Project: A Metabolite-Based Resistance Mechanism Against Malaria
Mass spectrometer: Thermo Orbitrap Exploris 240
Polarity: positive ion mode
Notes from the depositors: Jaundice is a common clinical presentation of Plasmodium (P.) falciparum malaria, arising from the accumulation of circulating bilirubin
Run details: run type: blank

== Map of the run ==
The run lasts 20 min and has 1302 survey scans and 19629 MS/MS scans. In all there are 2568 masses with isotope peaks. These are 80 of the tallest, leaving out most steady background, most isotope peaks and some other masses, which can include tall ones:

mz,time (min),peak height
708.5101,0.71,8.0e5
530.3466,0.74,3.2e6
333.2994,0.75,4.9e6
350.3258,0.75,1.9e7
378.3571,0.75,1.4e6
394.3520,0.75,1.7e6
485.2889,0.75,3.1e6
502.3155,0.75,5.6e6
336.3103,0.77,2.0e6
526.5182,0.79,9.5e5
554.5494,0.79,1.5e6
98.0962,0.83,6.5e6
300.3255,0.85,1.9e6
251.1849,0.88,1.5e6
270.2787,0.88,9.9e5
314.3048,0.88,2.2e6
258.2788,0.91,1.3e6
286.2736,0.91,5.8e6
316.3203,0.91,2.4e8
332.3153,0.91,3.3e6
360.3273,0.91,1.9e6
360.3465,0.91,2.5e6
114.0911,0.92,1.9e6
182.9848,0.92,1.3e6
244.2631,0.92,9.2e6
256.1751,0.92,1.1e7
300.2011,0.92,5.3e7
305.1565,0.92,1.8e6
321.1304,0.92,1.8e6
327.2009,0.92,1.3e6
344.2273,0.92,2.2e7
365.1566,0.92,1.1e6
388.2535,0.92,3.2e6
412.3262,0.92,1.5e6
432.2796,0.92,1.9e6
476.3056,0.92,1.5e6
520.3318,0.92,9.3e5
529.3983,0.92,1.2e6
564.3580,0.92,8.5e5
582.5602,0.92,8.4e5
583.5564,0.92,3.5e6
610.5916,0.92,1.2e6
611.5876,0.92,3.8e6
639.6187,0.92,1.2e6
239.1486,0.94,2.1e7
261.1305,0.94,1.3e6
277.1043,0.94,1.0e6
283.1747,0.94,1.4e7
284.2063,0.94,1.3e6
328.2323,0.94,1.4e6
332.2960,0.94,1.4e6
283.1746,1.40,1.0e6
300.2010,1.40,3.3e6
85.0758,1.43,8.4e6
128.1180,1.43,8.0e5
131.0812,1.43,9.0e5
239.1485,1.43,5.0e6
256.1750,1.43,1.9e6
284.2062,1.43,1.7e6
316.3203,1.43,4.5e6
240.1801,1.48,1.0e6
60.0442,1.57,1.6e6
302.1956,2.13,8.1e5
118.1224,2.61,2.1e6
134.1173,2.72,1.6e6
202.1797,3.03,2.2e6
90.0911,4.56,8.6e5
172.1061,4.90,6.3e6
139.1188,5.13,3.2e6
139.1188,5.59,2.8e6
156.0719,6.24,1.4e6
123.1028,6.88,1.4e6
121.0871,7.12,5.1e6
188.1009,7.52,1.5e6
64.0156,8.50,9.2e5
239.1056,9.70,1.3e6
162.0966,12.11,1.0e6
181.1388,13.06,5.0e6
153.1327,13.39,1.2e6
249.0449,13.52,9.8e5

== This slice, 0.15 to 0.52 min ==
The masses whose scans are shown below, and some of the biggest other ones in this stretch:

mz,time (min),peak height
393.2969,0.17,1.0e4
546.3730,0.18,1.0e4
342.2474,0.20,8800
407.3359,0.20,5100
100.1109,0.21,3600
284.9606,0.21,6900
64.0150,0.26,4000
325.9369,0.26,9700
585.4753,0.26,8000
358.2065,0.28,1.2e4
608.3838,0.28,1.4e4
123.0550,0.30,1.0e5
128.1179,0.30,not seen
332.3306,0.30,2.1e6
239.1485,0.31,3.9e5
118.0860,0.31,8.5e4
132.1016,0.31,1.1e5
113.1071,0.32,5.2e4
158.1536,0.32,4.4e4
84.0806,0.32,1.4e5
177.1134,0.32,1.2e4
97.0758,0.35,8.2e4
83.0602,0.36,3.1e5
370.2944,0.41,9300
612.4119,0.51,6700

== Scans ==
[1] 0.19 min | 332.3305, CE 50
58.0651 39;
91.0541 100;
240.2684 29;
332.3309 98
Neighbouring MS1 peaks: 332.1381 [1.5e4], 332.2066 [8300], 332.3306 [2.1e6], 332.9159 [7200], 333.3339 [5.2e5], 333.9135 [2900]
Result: Composition C23H42N+; not identified further. (p = 1.00). Likely class: Benzene and substituted derivatives.
Peak assignments: 58.0651 C3H8N+; 91.0541 C7H7+; 240.2684 C16H34N+ loss of C7H8; 332.3309 C23H42N+ (precursor)

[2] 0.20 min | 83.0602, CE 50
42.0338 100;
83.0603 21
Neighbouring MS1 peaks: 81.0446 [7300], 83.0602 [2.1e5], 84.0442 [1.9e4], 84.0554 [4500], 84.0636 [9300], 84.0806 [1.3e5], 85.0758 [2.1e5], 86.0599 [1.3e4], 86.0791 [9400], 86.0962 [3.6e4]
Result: Composition C4H7N2+; not identified further. (p = 0.97).
Peak assignments: 42.0338 C2H4N+ loss of C2H3N; 83.0603 C4H7N2+ (precursor)

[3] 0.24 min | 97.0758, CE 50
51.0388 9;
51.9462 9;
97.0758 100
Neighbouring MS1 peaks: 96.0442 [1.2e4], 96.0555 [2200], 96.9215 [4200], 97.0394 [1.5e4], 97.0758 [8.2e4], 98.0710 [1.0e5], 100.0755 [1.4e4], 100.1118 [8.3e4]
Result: Ion formula probably C5H9N2+. A better scan would help confirm this.

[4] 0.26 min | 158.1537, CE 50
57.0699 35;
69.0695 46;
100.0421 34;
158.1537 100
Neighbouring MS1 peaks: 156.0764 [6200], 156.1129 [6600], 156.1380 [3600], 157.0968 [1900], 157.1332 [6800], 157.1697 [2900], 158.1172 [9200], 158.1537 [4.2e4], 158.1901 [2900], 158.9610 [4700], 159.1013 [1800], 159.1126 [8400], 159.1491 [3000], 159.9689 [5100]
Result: Composition C9H20NO+; not identified further. (p = 1.00).
Peak assignments: 57.0699 C4H9+; 69.0695 C5H9+ loss of C4H11NO; 158.1537 C9H20NO+ (precursor)

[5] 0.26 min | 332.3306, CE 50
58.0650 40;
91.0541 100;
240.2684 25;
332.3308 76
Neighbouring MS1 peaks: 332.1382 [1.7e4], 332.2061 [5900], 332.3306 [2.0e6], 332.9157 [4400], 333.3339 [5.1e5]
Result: Benzyl-dimethyl-tetradecylammonium, CCCCCCCCCCCCCC[N+](C)(C)Cc1ccccc1 or a close isomer (C23H42N, [M]+). (p = 0.97). Likely class: Benzene and substituted derivatives.
Peak assignments: 58.0650 C3H8N+; 91.0541 C7H7+; 240.2684 C16H34N+ loss of C7H8; 332.3308 C23H42N+ (precursor)

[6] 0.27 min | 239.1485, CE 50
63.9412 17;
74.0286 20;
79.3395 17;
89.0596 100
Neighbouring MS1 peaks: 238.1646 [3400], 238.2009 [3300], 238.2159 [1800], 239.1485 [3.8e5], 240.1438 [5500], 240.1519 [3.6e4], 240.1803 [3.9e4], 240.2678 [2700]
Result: Composition C10H23O6+; not identified further. (p = 0.93).
Structure candidates for C10H22O6 [M+H]+, most likely first: pentaethylene glycol, OCCOCCOCCOCCOCCO (33%); something else (67%)
Peak assignments: 89.0596 C4H9O2+

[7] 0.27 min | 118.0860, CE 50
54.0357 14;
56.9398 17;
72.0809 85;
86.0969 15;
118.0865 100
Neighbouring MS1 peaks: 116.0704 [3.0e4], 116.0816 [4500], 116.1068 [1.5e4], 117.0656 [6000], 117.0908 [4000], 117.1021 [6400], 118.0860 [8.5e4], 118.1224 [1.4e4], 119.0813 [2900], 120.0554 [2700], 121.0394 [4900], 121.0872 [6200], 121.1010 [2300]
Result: Composition C5H12NO2+; not identified further. (p = 0.99). Likely class: Carboxylic acids and derivatives.
Peak assignments: 72.0809 C4H10N+ loss of CH2O2; 118.0865 C5H12NO2+ (precursor)

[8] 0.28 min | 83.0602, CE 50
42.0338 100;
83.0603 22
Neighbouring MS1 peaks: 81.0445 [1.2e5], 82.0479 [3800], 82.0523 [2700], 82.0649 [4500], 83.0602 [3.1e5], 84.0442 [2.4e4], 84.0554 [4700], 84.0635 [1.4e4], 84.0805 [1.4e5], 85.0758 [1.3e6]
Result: Composition C4H7N2+; not identified further. A better scan would help confirm this. (p = 0.98).
Peak assignments: 42.0338 C2H4N+ loss of C2H3N; 83.0603 C4H7N2+ (precursor)

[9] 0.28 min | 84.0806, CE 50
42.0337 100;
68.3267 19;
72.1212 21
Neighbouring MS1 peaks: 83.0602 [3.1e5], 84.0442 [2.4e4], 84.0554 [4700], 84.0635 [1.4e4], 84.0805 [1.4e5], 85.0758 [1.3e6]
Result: Composition C5H10N+; not identified further. A better scan would help confirm this. (p = 0.97).
Peak assignments: 42.0337 C2H4N+ loss of C3H6

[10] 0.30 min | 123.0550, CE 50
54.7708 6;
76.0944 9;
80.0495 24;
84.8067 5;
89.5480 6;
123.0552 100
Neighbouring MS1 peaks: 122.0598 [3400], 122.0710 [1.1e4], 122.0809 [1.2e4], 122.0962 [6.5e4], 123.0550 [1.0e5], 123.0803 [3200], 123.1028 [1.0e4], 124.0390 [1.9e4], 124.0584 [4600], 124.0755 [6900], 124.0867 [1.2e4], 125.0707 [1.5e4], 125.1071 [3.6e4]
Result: Composition C6H7N2O+; not identified further. A better scan would help confirm this.

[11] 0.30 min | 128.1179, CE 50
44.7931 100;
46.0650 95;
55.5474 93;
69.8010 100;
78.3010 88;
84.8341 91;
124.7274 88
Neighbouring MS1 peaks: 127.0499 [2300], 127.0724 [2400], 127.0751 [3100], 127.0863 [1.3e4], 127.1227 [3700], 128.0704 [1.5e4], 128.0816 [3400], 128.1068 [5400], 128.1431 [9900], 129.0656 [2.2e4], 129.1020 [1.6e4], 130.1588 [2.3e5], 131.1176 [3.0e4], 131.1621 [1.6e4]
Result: Ion formula probably C6H14N3+. This ion alone may not settle the call. Much of the strong signal is not assigned to this ion.

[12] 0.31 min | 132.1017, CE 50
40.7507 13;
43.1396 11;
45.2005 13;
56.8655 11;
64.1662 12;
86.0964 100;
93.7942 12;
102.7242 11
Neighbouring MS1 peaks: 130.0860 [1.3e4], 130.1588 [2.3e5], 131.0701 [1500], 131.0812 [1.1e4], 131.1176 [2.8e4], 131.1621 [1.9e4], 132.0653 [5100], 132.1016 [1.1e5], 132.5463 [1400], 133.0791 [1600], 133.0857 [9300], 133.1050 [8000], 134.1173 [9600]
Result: Composition C6H14NO2+; not identified further. A better scan would help confirm this. (p = 0.98).
Structure candidates for C6H13NO2 [M+H]+, most likely first: Leucine, CC(C)CC(N)C(=O)O (14%); Isoleucine, CCC(C)C(N)C(=O)O (8%); something else (78%)
Peak assignments: 86.0964 C5H12N+ loss of CH2O2

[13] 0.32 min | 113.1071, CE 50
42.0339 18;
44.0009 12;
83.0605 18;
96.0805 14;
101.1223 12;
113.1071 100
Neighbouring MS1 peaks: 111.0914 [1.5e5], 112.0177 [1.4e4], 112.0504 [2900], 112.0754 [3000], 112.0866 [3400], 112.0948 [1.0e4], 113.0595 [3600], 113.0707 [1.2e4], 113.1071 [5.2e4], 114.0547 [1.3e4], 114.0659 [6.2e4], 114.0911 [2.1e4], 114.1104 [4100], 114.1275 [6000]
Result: Composition C6H13N2+; not identified further. (p = 0.99).
Peak assignments: 42.0339 C2H4N+ loss of C4H9N; 83.0605 C4H7N2+ loss of C2H6; 96.0805 C6H10N+ loss of NH3; 113.1071 C6H13N2+ (precursor)

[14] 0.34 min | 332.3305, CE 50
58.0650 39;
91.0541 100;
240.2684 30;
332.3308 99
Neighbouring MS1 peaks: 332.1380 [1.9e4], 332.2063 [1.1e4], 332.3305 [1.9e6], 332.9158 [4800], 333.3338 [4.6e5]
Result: Composition C23H42N+; not identified further. (p = 1.00).
Peak assignments: 58.0650 C3H8N+; 91.0541 C7H7+; 240.2684 C16H34N+ loss of C7H8; 332.3308 C23H42N+ (precursor)

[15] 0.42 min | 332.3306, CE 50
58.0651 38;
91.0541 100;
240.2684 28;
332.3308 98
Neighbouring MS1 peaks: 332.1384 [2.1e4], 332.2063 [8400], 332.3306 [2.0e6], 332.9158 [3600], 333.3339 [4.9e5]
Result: Benzyl-dimethyl-tetradecylammonium, CCCCCCCCCCCCCC[N+](C)(C)Cc1ccccc1 or a close isomer (C23H42N, [M]+). (p = 0.97). Likely class: Benzene and substituted derivatives.
Peak assignments: 58.0651 C3H8N+; 91.0541 C7H7+; 240.2684 C16H34N+ loss of C7H8; 332.3308 C23H42N+ (precursor)

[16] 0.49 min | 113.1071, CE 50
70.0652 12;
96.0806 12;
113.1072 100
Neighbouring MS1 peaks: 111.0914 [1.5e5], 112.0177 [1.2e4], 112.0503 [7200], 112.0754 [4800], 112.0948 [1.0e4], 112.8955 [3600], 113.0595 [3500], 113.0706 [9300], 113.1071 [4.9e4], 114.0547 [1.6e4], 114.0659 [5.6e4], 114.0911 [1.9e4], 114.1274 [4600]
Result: Composition C6H13N2+; not identified further. (p = 1.00).
Structure candidates for C6H12N2 [M+H]+, most likely first: 2,4,5-trimethyl-2,3-dihydro-1H-imidazole, CC1=C(C)NC(C)N1 (6%); 5,6-dimethyl-1,2,3,6-tetrahydropyrazine, CC1=NCCNC1C (6%); 1,2,3,6,7,8-hexahydro-1,4-diazocine, C1=NCCNCCC1 (6%); 1-[(2R)-pyrrolidin-2-yl]ethanimine, CC(=N)C1CCCN1 (3%); something else (79%)
Peak assignments: 70.0652 C4H8N+ loss of C2H5N; 96.0806 C6H10N+ loss of NH3; 113.1072 C6H13N2+ (precursor)

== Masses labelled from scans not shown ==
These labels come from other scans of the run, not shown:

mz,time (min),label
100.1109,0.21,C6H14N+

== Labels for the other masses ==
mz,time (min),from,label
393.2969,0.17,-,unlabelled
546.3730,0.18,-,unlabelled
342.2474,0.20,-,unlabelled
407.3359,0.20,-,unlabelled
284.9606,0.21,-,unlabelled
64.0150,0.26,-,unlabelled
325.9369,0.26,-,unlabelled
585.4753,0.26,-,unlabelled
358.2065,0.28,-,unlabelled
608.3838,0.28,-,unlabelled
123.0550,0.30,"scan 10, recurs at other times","probably C6H7N2O+ (perhaps background, or a peak's tail)"
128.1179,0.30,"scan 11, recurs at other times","tentatively C6H14N3+ (the spectrum may be mixed) (not in the survey scan, so doubtful) (perhaps background, or a peak's tail)"
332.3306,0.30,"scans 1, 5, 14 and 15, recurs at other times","Benzyl-dimethyl-tetradecylammonium or an isomer, C23H42N [M]+, usually a lab contaminant (perhaps background, or a peak's tail)"
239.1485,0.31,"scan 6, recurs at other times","C10H23O6+ (perhaps background, or a peak's tail)"
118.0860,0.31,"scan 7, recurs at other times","C5H12NO2+ (perhaps background, or a peak's tail)"
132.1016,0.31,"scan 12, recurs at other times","probably C6H14NO2+ (perhaps background, or a peak's tail)"
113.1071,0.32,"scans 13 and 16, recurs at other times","C6H13N2+ (perhaps background, or a peak's tail)"
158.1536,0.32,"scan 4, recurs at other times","C9H20NO+ (perhaps background, or a peak's tail)"
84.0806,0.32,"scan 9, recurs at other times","probably C5H10N+ (perhaps background, or a peak's tail)"
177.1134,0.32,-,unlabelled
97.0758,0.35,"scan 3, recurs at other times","tentatively C5H9N2+ (perhaps background, or a peak's tail)"
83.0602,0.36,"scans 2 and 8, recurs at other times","C4H7N2+ (perhaps background, or a peak's tail)"
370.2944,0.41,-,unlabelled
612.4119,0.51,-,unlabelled